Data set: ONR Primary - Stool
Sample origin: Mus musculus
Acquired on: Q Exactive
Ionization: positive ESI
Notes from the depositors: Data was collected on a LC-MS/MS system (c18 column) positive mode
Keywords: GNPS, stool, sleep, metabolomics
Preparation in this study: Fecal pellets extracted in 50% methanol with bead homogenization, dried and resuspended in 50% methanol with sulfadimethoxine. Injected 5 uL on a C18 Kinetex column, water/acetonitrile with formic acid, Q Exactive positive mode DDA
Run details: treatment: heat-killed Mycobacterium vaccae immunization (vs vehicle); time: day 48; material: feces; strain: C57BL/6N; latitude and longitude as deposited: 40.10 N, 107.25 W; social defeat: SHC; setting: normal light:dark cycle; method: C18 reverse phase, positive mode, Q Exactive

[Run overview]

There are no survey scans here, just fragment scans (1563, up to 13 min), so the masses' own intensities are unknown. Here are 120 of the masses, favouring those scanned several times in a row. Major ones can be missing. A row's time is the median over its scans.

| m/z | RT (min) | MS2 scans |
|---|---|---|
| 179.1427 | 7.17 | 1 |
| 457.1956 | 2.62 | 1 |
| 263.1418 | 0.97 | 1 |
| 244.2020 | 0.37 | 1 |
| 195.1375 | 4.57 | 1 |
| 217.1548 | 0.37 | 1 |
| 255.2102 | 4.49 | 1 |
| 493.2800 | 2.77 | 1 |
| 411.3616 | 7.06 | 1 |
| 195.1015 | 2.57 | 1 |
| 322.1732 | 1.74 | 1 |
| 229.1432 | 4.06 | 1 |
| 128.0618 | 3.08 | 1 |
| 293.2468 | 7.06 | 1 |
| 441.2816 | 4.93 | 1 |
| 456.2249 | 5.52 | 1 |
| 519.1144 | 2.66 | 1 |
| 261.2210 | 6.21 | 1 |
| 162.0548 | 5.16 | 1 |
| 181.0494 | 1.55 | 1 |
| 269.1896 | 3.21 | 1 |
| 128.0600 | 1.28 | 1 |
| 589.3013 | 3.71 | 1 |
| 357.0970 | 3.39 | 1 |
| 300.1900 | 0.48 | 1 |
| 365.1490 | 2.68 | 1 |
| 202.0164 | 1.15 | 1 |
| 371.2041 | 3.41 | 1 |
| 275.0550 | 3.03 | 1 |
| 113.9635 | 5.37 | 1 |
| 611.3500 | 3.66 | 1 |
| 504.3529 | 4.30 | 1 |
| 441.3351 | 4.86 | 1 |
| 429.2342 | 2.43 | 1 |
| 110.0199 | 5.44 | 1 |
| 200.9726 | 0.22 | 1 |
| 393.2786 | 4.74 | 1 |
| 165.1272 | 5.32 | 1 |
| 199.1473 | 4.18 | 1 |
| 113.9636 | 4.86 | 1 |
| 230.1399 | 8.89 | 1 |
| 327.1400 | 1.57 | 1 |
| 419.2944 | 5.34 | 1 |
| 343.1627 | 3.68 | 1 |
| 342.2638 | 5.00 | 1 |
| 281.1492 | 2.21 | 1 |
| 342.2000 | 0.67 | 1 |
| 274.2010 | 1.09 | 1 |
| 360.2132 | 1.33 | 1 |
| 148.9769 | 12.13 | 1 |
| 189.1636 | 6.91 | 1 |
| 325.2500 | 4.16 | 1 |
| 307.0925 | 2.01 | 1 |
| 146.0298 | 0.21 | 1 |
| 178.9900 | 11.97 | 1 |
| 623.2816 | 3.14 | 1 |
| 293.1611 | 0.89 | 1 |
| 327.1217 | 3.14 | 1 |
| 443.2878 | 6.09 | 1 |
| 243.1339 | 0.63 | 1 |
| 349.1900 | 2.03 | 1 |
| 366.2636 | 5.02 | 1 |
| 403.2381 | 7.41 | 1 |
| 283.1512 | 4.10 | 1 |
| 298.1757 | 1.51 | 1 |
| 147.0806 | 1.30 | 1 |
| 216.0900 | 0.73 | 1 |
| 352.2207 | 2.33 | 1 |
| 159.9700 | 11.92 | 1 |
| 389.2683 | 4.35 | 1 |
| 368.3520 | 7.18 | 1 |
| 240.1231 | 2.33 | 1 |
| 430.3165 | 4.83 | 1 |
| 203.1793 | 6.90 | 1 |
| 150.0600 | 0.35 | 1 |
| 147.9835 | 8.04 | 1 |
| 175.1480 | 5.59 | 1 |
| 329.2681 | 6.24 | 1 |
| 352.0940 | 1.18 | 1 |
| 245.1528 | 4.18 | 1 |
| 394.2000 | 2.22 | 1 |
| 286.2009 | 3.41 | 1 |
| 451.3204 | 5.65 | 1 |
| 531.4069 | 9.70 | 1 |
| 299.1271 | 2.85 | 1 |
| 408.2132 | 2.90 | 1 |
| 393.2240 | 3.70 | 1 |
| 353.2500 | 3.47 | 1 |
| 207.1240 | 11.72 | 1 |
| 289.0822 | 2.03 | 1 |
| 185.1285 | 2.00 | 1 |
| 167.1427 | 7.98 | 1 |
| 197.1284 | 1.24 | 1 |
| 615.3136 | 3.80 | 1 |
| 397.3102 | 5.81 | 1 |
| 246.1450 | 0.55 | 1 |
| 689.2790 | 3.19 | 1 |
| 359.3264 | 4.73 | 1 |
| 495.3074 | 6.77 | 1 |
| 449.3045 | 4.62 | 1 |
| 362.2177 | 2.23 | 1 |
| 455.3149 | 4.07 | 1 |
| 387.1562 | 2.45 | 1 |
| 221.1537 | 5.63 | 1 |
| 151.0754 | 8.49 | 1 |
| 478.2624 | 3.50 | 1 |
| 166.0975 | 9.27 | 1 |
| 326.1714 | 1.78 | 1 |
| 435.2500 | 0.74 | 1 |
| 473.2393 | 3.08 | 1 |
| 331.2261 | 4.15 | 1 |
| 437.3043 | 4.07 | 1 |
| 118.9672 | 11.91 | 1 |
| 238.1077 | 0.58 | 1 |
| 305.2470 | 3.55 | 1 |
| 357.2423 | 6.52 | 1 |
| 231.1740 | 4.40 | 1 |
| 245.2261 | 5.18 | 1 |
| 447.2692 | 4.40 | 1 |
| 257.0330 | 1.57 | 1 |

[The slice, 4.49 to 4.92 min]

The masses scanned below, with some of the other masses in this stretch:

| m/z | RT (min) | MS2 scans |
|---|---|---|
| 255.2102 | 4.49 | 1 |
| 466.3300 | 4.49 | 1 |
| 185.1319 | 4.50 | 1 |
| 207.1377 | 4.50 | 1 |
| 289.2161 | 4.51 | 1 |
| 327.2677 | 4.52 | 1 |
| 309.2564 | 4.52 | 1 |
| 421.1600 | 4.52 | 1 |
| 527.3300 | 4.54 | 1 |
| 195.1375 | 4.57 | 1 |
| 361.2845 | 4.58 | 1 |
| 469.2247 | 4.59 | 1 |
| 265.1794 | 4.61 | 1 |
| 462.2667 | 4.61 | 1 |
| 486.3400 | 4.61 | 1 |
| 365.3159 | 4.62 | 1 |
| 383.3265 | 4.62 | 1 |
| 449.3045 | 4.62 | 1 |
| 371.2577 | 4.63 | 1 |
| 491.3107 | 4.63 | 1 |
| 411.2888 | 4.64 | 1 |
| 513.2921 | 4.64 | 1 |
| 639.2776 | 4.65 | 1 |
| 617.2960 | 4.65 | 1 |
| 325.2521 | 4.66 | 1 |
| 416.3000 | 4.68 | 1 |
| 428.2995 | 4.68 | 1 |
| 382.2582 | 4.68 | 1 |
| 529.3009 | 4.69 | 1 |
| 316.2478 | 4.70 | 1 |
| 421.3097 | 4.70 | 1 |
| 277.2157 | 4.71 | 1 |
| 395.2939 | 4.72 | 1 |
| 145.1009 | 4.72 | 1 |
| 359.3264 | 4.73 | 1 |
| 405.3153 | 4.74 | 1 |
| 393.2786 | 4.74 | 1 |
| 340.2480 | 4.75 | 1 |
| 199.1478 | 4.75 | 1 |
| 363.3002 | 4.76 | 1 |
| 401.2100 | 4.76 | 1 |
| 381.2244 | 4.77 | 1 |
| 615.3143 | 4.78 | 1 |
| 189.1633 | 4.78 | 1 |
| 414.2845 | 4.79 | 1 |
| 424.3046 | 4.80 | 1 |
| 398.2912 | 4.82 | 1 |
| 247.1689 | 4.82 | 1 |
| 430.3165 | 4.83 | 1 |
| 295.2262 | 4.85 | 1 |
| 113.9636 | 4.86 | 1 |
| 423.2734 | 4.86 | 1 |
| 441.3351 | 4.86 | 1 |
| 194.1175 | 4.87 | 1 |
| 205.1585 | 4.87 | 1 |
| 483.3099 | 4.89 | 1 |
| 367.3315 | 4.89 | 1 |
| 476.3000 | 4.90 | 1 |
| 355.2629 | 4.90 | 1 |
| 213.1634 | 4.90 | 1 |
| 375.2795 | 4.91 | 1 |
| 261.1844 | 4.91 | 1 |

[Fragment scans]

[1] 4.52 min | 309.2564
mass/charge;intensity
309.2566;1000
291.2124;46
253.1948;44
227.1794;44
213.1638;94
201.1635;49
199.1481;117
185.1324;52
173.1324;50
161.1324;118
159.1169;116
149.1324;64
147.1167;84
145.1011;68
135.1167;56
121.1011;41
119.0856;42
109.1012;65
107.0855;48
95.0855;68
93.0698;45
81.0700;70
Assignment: Tentative composition C23H33+. Another ion of the same compound would help confirm this. Confidence 0.80.
Peak assignments:
  309.2566: C23H33+ precursor
  253.1948: C19H25+ (loss of C4H8)
  227.1794: C17H23+ (loss of C6H10)
  213.1638: C16H21+ (loss of C7H12)
  201.1635: C15H21+
  199.1481: C15H19+
  185.1324: C14H17+
  173.1324: C13H17+
  161.1324: C12H17+
  159.1169: C12H15+
  149.1324: C11H17+
  147.1167: C11H15+
  145.1011: C11H13+
  135.1167: C10H15+
  121.1011: C9H13+
  119.0856: C9H11+
  109.1012: C8H13+
  107.0855: C8H11+
  95.0855: C7H11+
  93.0698: C7H9+
  81.0700: C6H9+

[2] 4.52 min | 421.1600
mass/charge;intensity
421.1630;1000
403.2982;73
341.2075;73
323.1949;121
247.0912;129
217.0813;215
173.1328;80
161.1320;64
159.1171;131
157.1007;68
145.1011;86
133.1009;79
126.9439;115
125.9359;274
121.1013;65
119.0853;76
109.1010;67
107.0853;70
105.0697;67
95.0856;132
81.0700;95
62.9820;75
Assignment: Low-mass fragments fit 173.1328 C13H17+, 161.1320 C12H17+, 159.1171 C12H15+, 157.1007 C12H13+, 145.1011 C11H13+, 133.1009 C10H13+, 121.1013 C9H13+, 119.0853 C9H11+, 109.1010 C8H13+, 107.0853 C8H11+, 105.0697 C8H9+, 95.0856 C7H11+, 81.0700 C6H9+.

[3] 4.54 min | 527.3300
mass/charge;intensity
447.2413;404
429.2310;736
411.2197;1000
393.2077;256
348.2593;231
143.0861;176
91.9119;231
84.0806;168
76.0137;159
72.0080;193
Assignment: Low-mass fragments fit 143.0861 C11H11+, 84.0806 C5H10N+, 72.0080 C2H2NO2+.

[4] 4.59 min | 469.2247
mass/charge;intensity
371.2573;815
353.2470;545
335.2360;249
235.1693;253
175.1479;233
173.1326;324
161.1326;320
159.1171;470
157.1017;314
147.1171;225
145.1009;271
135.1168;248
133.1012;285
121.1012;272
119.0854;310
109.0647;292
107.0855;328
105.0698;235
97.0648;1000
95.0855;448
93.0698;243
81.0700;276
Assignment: Likely formula C24H36O7S ([M+H]+, ion C24H37O7S+). Confidence 0.87. Class: Steroids and steroid derivatives.
Peak assignments:
  371.2573: C24H35O3+ (loss of H2O4S)
  235.1693: C15H23O2+
  175.1479: C13H19+
  173.1326: C13H17+
  161.1326: C12H17+
  159.1171: C12H15+
  157.1017: C12H13+
  147.1171: C11H15+
  145.1009: C11H13+
  135.1168: C10H15+
  133.1012: C10H13+
  121.1012: C9H13+
  119.0854: C9H11+
  109.0647: C7H9O+
  107.0855: C8H11+
  105.0698: C8H9+
  97.0648: C6H9O+
  95.0855: C7H11+
  93.0698: C7H9+
  81.0700: C6H9+

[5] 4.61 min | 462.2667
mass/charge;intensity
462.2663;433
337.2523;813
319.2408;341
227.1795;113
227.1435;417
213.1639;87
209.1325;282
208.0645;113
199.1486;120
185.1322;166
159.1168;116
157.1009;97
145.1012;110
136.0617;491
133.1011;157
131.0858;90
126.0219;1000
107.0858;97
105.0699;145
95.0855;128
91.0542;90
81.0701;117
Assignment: Tentative composition C26H40NO4S+. Confidence 0.64.
Peak assignments:
  462.2663: C26H40NO4S+ precursor
  337.2523: C24H33O+
  319.2408: C24H31+
  227.1795: C17H23+
  227.1435: C16H19O+
  213.1639: C16H21+
  209.1325: C16H17+
  208.0645: C7H14NO4S+
  199.1486: C15H19+
  185.1322: C14H17+
  159.1168: C12H15+
  157.1009: C12H13+
  145.1012: C11H13+
  133.1011: C10H13+
  131.0858: C10H11+
  126.0219: C2H8NO3S+
  107.0858: C8H11+
  105.0699: C8H9+
  95.0855: C7H11+
  91.0542: C7H7+
  81.0701: C6H9+

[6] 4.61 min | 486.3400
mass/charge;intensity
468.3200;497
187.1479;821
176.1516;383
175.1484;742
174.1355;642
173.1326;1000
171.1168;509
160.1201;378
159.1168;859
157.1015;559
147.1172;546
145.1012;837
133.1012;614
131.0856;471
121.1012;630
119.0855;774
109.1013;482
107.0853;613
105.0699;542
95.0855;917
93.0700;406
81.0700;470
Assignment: Low-mass fragments fit 173.1326 C13H17+, 171.1168 C13H15+, 159.1168 C12H15+, 157.1015 C12H13+, 147.1172 C11H15+, 145.1012 C11H13+, 133.1012 C10H13+, 131.0856 C10H11+, 121.1012 C9H13+, 119.0855 C9H11+, 109.1013 C8H13+, 107.0853 C8H11+, 105.0699 C8H9+, 95.0855 C7H11+, 93.0700 C7H9+, 81.0700 C6H9+. Formula candidates: C26H48NO7+, score 0.12.

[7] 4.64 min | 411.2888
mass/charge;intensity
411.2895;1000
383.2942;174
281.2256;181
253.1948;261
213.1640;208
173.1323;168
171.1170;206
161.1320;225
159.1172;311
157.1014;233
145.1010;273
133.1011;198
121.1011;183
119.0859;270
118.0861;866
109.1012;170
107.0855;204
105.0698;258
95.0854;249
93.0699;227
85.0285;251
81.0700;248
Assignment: Tentative composition C27H39O3+. Confidence 0.74.
Peak assignments:
  411.2895: C27H39O3+ precursor
  383.2942: C26H39O2+ (loss of CO)
  281.2256: C21H29+
  253.1948: C19H25+
  213.1640: C16H21+
  173.1323: C13H17+
  171.1170: C13H15+
  161.1320: C12H17+
  159.1172: C12H15+
  157.1014: C12H13+
  145.1010: C11H13+
  133.1011: C10H13+
  121.1011: C9H13+
  119.0859: C9H11+
  109.1012: C8H13+
  107.0855: C8H11+
  105.0698: C8H9+
  95.0854: C7H11+
  93.0699: C7H9+
  85.0285: C4H5O2+
  81.0700: C6H9+

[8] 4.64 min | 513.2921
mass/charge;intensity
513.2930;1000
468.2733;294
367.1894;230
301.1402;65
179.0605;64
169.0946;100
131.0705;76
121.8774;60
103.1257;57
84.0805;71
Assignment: Tentative composition C27H42N2NaO6+. Another ion of the same compound would help confirm this. Confidence 0.76.
Peak assignments:
  513.2930: C27H42N2NaO6+ precursor
  468.2733: C26H39NNaO5+ (loss of CH3NO)
  367.1894: C21H28NaO4+
  179.0605: C12H7N2+
  169.0946: C6H14N2NaO2+
  131.0705: C6H11O3+
  84.0805: C5H10N+

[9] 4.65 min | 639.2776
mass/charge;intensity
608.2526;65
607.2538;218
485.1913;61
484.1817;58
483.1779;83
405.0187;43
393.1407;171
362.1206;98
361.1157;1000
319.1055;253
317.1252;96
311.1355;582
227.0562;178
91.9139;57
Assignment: Likely formula C34H40N4O7 ([M+Na]+, ion C34H40N4NaO7+). Another ion of the same compound would help confirm this. Confidence 0.91.
Peak assignments:
  607.2538: C33H36N4NaO6+ (loss of CH4O)
  319.1055: C17H16N2NaO3+
  227.0562: C11H7N4O2+

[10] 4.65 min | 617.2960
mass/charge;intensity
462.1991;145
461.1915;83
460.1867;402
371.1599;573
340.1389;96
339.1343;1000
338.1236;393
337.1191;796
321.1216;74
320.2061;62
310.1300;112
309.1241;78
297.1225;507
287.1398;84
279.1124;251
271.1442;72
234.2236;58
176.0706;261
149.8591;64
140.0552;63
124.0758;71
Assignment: Elutes with scan 9, and the two masses fit one molecule, C34H40N4O7, as [M+Na]+ there and [M+H]+ here. The ion is then C34H41N4O7+.
Ranked candidates for C34H40N4O7 [M+H]+:
  0.20 C=CC1=C(C)C(Cc2[nH]c(C3c4[nH]c(CC5NC(=O)C(C)=C5CC)c(C)c4C(=O)C3C(=O)OC)c(CCC(=O)O)c2C)NC1=O (in silico)
  0.80 other
Peak assignments:
  460.1867: C26H26N3O5+
  371.1599: C20H23N2O5+
  339.1343: C19H19N2O4+
  337.1191: C19H17N2O4+
  320.2061: C15H30NO6+
  310.1300: C15H20NO6+
  309.1241: C18H17N2O3+
  297.1225: C17H17N2O3+
  287.1398: C16H19N2O3+
  279.1124: C17H15N2O2+
  271.1442: C16H19N2O2+
  176.0706: C10H10NO2+
  140.0552: C3H10NO5+
  124.0758: C7H10NO+

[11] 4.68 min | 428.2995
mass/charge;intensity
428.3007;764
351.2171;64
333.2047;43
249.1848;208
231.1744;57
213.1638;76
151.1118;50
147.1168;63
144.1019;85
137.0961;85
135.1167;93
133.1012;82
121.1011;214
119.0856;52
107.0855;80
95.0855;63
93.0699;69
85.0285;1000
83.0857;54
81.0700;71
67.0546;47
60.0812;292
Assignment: CAR 16:2;O2, C23H41NO6, [M+H]+; acylcarnitine by its class-specific fragments. Only the carbons, unsaturation and extra oxygens of the chain are known.
Peak assignments:
  428.3007: C23H42NO6+ precursor
  351.2171: C20H31O5+
  333.2047: C20H29O4+
  249.1848: C16H25O2+
  231.1744: C16H23O+
  213.1638: C16H21+
  151.1118: C10H15O+
  147.1168: C11H15+
  144.1019: C7H14NO2+
  137.0961: C9H13O+
  135.1167: C10H15+
  133.1012: C10H13+
  121.1011: C9H13+
  119.0856: C9H11+
  107.0855: C8H11+
  95.0855: C7H11+
  93.0699: C7H9+
  85.0285: C4H5O2+
  83.0857: C6H11+
  81.0700: C6H9+
  67.0546: C5H7+
  60.0812: C3H10N+

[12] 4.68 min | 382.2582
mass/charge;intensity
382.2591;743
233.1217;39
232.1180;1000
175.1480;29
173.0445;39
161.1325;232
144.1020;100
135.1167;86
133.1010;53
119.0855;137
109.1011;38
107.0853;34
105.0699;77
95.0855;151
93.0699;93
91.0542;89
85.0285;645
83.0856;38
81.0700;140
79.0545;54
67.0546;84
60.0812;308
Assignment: [M+H]+ of CAR 14:3;O, C21H35NO5 (rule-based lipid annotation).
Peak assignments:
  382.2591: C21H36NO5+ precursor
  232.1180: C10H18NO5+
  161.1325: C12H17+
  144.1020: C7H14NO2+
  135.1167: C10H15+
  133.1010: C10H13+
  119.0855: C9H11+
  105.0699: C8H9+
  95.0855: C7H11+
  93.0699: C7H9+
  91.0542: C7H7+
  85.0285: C4H5O2+
  81.0700: C6H9+
  79.0545: C6H7+
  67.0546: C5H7+
  60.0812: C3H10N+

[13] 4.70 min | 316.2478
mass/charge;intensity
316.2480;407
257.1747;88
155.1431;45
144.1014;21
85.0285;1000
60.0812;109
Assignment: [M+H]+ of CAR 10:0, C17H33NO4; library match, given at the level the spectrum supports.
Peak assignments:
  316.2480: C17H34NO4+ precursor
  257.1747: C14H25O4+ (loss of C3H9N)
  155.1431: C10H19O+
  144.1014: C7H14NO2+
  85.0285: C4H5O2+
  60.0812: C3H10N+

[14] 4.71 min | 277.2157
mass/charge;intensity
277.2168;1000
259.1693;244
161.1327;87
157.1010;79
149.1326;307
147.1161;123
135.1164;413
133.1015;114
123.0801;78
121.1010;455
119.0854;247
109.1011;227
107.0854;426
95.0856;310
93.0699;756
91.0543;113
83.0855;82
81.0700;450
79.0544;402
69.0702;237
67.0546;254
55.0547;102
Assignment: Composition C18H29O2+; not identified further. Possibly formed in the source. Confidence 1.00.
Peak assignments:
  277.2168: C18H29O2+ precursor
  161.1327: C12H17+
  149.1326: C11H17+
  147.1161: C11H15+
  135.1164: C10H15+
  133.1015: C10H13+
  123.0801: C8H11O+
  121.1010: C9H13+
  119.0854: C9H11+
  109.1011: C8H13+
  107.0854: C8H11+
  95.0856: C7H11+
  93.0699: C7H9+
  91.0543: C7H7+
  83.0855: C6H11+
  81.0700: C6H9+
  79.0544: C6H7+
  69.0702: C5H9+
  67.0546: C5H7+
  55.0547: C4H7+

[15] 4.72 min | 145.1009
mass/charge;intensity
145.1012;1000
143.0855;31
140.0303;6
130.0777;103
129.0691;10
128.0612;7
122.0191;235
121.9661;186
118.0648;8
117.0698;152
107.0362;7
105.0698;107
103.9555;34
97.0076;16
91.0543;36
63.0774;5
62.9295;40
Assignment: Composition C11H13+; not identified further. A better scan would help confirm this.

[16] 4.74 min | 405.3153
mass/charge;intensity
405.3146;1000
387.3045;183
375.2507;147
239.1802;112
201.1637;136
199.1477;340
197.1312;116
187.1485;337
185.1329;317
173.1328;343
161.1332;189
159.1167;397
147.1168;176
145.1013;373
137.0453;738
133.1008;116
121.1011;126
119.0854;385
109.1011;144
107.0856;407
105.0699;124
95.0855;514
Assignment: Neutral losses: H2O to 387.3045. Low-mass fragments fit 173.1328 C13H17+, 161.1332 C12H17+, 159.1167 C12H15+, 147.1168 C11H15+, 145.1013 C11H13+, 133.1008 C10H13+, 121.1011 C9H13+, 119.0854 C9H11+, 109.1011 C8H13+, 107.0856 C8H11+, 105.0699 C8H9+, 95.0855 C7H11+.

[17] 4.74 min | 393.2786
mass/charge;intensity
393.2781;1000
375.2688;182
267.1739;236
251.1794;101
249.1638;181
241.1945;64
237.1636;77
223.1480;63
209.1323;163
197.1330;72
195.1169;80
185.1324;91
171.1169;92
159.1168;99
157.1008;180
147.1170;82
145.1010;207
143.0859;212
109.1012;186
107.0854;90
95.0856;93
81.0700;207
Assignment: Composition C27H37O2+; not identified further. Confidence 0.97.
Peak assignments:
  393.2781: C27H37O2+ precursor
  375.2688: C27H35O+ (loss of H2O)
  267.1739: C19H23O+
  251.1794: C19H23+
  249.1638: C19H21+
  241.1945: C18H25+
  237.1636: C18H21+
  223.1480: C17H19+
  209.1323: C16H17+
  197.1330: C15H17+
  195.1169: C15H15+
  185.1324: C14H17+
  171.1169: C13H15+
  159.1168: C12H15+
  157.1008: C12H13+
  147.1170: C11H15+
  145.1010: C11H13+
  143.0859: C11H11+
  109.1012: C8H13+
  107.0854: C8H11+
  95.0856: C7H11+
  81.0700: C6H9+

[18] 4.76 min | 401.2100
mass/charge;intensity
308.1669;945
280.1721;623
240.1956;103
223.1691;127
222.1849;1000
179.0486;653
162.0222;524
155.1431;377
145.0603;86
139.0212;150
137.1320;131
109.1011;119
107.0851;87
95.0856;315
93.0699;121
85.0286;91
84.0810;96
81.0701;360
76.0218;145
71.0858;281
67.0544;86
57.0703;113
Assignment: Likely formula C19H32N2O5S ([M+H]+, ion C19H33N2O5S+). A better scan would help confirm this. Confidence 0.76.
Peak assignments:
  308.1669: C17H26NO2S+ (loss of C2H7NO3)
  280.1721: C16H26NOS+
  240.1956: C14H26NO2+
  223.1691: C14H23O2+
  222.1849: C14H24NO+
  162.0222: C5H8NO3S+
  155.1431: C10H19O+
  145.0603: C5H9N2O3+
  139.0212: C7H7OS+
  137.1320: C10H17+
  109.1011: C8H13+
  107.0851: C8H11+
  95.0856: C7H11+
  93.0699: C7H9+
  85.0286: C4H5O2+
  84.0810: C5H10N+
  81.0701: C6H9+
  76.0218: C2H6NS+
  71.0858: C5H11+
  67.0544: C5H7+
  57.0703: C4H9+

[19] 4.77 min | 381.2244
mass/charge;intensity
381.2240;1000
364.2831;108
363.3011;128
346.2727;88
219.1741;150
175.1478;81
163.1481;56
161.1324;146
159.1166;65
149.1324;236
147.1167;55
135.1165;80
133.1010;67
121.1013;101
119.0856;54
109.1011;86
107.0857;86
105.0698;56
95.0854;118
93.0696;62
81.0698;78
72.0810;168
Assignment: Low-mass fragments fit 163.1481 C12H19+, 161.1324 C12H17+, 159.1166 C12H15+, 149.1324 C11H17+, 147.1167 C11H15+, 135.1165 C10H15+, 133.1010 C10H13+, 121.1013 C9H13+, 119.0856 C9H11+, 109.1011 C8H13+, 107.0857 C8H11+, 105.0698 C8H9+, 95.0854 C7H11+, 93.0696 C7H9+, 81.0698 C6H9+, 72.0810 C4H10N+.

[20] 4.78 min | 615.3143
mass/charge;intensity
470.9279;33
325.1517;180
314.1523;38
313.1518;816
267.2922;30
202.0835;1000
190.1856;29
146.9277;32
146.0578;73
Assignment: [M+Na]+ of C33H44N4O6, probably Urobilinogen, CCC1=C(C)C(Cc2[nH]c(Cc3[nH]c(CC4NC(=O)C(C)=C4CC)c(C)c3CCC(=O)O)c(CCC(=O)O)c2C)NC1=O. Confidence 0.73.
Ranked candidates for C33H44N4O6 [M+Na]+:
  0.73 Urobilinogen, CCC1=C(C)C(Cc2[nH]c(Cc3[nH]c(CC4NC(=O)C(C)=C4CC)c(C)c3CCC(=O)O)c(CCC(=O)O)c2C)NC1=O
  0.08 CCC1=C(C)C(Cc2[nH]c(Cc3[nH]c(CC4NC(=O)C(CC)=C4C)c(C)c3CCC(=O)O)c(CCC(=O)O)c2C)NC1=O
  0.19 other
Peak assignments:
  202.0835: C10H13NNaO2+
  146.0578: C7H9NNaO+

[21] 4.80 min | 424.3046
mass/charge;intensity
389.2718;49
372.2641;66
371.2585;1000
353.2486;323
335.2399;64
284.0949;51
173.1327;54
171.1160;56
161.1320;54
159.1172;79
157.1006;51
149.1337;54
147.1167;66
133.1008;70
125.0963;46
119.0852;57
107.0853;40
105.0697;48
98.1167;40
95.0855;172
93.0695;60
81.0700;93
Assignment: [M+NH4]+ of C24H38O5; probably 3-Dehydrocholic acid, CC(CCC(=O)O)C1CCC2C3C(O)CC4CC(=O)CCC4(C)C3CC(O)C12C or a near isomer. Confidence 0.80.
Ranked candidates for C24H38O5 [M+NH4]+:
  0.25 3-Dehydrocholic acid, CC(CCC(=O)O)C1CCC2C3C(O)CC4CC(=O)CCC4(C)C3CC(O)C12C
  0.06 6alpha,7alpha-Dihydroxy-3-oxo-5beta-cholan-24-oic Acid, CC(CCC(=O)O)C1CCC2C3C(O)C(O)C4CC(=O)CCC4(C)C3CCC12C
  0.05 6beta,12alpha-Dihydroxy-3-oxo-5beta-cholan-24-oic Acid, CC(CCC(=O)O)C1CCC2C3CC(O)C4CC(=O)CCC4(C)C3CC(O)C12C
  0.05 CC(CCC(=O)O)C1CCC2C3CCC4CC(O)CC(=O)C4(C)C3CC(O)C12C
  0.59 other
Peak assignments:
  371.2585: C24H35O3+ (loss of 2 H2O + NH3)
  353.2486: C24H33O2+
  173.1327: C13H17+
  171.1160: C13H15+
  161.1320: C12H17+
  159.1172: C12H15+
  157.1006: C12H13+
  147.1167: C11H15+
  133.1008: C10H13+
  125.0963: C8H13O+
  119.0852: C9H11+
  107.0853: C8H11+
  105.0697: C8H9+
  95.0855: C7H11+
  93.0695: C7H9+
  81.0700: C6H9+

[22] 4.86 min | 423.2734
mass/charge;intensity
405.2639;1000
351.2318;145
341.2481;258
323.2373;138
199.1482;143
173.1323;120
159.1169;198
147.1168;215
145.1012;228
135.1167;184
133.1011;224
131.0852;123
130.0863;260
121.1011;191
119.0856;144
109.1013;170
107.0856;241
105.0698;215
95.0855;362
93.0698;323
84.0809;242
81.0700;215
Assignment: Level 4: C24H39O6+.
Peak assignments:
  405.2639: C24H37O5+ (loss of H2O)
  351.2318: C24H31O2+
  341.2481: C23H33O2+
  323.2373: C23H31O+
  199.1482: C15H19+
  173.1323: C13H17+
  159.1169: C12H15+
  147.1168: C11H15+
  145.1012: C11H13+
  135.1167: C10H15+
  133.1011: C10H13+
  131.0852: C10H11+
  121.1011: C9H13+
  119.0856: C9H11+
  109.1013: C8H13+
  107.0856: C8H11+
  105.0698: C8H9+
  95.0855: C7H11+
  93.0698: C7H9+
  81.0700: C6H9+

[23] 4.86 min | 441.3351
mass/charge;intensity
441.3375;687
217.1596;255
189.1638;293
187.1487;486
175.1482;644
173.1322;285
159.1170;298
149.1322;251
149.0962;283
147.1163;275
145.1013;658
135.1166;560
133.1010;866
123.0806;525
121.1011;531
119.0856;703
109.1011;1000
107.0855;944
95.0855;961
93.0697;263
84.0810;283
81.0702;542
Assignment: Low-mass fragments fit 173.1322 C13H17+, 159.1170 C12H15+, 149.1322 C11H17+, 149.0962 C10H13O+, 147.1163 C11H15+, 145.1013 C11H13+, 135.1166 C10H15+, 133.1010 C10H13+, 123.0806 C8H11O+, 121.1011 C9H13+, 119.0856 C9H11+, 109.1011 C8H13+, 107.0855 C8H11+, 95.0855 C7H11+, 93.0697 C7H9+, 84.0810 C5H10N+, 81.0702 C6H9+.

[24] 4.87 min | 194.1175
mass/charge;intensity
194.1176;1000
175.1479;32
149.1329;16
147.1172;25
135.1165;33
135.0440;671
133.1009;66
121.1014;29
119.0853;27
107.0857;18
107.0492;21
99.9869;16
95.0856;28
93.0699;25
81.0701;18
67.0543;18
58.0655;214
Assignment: Composition C11H16NO2+; not identified further. Confidence 1.00.
Peak assignments:
  194.1176: C11H16NO2+ precursor
  135.1165: C10H15+ (loss of CHNO2)
  135.0440: C8H7O2+ (loss of C3H9N)
  133.1009: C10H13+ (loss of CH3NO2)
  121.1014: C9H13+ (loss of C2H3NO2)
  119.0853: C9H11+ (loss of C2H5NO2)
  95.0856: C7H11+ (loss of C4H5NO2)
  58.0655: C3H8N+

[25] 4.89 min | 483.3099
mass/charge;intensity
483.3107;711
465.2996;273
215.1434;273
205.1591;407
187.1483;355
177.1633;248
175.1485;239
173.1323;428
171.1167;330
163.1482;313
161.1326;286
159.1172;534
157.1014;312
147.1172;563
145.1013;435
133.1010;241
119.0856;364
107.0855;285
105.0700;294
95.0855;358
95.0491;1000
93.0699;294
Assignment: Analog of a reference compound (CC1(C(=O)O)CCC2(C)CCC3(C)C(=C2C1)CC(=O)C1C2(C)CCC(=O)C(C)(C)C2CCC13C); mass difference +13.9793, +O -H2. Likely C30H42O5, observed as [M+H]+. Reads as CH2 oxidized to a carbonyl. Treat the relationship as a lead only.
Peak assignments:
  483.3107: C30H43O5+ precursor
  465.2996: C30H41O4+ (loss of H2O)
  215.1434: C15H19O+
  187.1483: C14H19+
  177.1633: C13H21+
  175.1485: C13H19+
  173.1323: C13H17+
  171.1167: C13H15+
  163.1482: C12H19+
  161.1326: C12H17+
  159.1172: C12H15+
  157.1014: C12H13+
  147.1172: C11H15+
  145.1013: C11H13+
  133.1010: C10H13+
  119.0856: C9H11+
  107.0855: C8H11+
  105.0700: C8H9+
  95.0855: C7H11+
  95.0491: C6H7O+
  93.0699: C7H9+

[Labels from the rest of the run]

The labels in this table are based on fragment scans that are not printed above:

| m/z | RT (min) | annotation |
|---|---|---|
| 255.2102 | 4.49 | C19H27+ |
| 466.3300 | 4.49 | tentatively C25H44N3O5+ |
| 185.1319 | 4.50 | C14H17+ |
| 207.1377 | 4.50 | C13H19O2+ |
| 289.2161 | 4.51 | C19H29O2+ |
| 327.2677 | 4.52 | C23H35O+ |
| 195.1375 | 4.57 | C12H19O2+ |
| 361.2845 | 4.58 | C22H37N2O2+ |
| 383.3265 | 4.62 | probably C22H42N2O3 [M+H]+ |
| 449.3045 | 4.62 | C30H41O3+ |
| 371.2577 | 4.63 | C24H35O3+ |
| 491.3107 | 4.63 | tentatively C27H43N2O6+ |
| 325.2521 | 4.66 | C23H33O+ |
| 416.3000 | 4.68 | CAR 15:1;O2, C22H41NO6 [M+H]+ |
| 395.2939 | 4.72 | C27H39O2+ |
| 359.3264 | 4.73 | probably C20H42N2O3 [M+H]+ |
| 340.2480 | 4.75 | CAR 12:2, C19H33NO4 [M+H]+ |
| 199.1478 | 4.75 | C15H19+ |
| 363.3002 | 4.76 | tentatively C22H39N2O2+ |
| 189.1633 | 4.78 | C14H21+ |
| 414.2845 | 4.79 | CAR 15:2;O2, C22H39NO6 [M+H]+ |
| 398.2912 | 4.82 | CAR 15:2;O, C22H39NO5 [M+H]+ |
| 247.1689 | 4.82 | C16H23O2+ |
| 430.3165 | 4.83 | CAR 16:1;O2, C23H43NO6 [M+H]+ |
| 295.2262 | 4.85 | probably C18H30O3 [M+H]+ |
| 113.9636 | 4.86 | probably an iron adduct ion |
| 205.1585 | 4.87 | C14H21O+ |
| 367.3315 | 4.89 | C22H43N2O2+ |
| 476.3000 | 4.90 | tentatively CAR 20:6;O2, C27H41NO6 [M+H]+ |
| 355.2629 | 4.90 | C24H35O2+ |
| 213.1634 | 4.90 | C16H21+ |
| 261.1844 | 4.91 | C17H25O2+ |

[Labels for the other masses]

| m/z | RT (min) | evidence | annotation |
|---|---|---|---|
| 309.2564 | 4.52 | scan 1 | tentatively C23H33+ |
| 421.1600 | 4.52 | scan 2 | unassigned |
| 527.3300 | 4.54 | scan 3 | unassigned |
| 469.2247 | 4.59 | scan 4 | probably C24H36O7S [M+H]+ |
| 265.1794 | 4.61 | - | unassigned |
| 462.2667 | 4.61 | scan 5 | tentatively C26H40NO4S+ |
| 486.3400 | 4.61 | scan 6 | unassigned |
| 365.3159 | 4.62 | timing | probably [M+H-H2O]+ of the molecule that gives 383.3265 (C22H42N2O3) |
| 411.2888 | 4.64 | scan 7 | tentatively C27H39O3+ |
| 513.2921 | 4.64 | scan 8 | tentatively C27H42N2NaO6+ |
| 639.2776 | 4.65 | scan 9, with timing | probably [M+Na]+ of the molecule that gives 617.2960 (C34H40N4O7) |
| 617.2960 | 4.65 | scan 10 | probably C34H40N4O7 [M+H]+ |
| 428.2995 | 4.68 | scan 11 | CAR 16:2;O2, C23H41NO6 [M+H]+ |
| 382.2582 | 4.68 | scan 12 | CAR 14:3;O, C21H35NO5 [M+H]+ |
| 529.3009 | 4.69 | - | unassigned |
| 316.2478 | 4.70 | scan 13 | putatively CAR 10:0, C17H33NO4 [M+H]+ |
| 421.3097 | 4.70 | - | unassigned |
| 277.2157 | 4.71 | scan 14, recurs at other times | C18H29O2+ (perhaps background, or a peak's tail) |
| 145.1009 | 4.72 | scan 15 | probably C11H13+ |
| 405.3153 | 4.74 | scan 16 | unassigned |
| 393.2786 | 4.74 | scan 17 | C27H37O2+ |
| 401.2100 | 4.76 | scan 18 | probably C19H32N2O5S [M+H]+ |
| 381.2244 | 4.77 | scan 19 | unassigned |
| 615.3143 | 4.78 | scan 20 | likely Urobilinogen, C33H44N4O6 [M+Na]+ |
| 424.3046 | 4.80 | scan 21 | likely 3-Dehydrocholic acid or an isomer, C24H38O5 [M+NH4]+ |
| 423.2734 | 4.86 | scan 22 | C24H39O6+ |
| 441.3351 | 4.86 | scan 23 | unassigned |
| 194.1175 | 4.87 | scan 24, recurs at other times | C11H16NO2+ (perhaps background, or a peak's tail) |
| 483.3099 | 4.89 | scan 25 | probably C30H42O5 [M+H]+ |
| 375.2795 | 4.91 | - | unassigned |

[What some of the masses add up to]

- At 4.62 min, 2 masses probably come from one molecule, C22H42N2O3: 383.3265 [M+H]+ and 365.3159 [M+H-H2O]+.
- At 4.65 min, 2 masses probably come from one molecule, C34H40N4O7: 617.2960 [M+H]+ and 639.2776 [M+Na]+.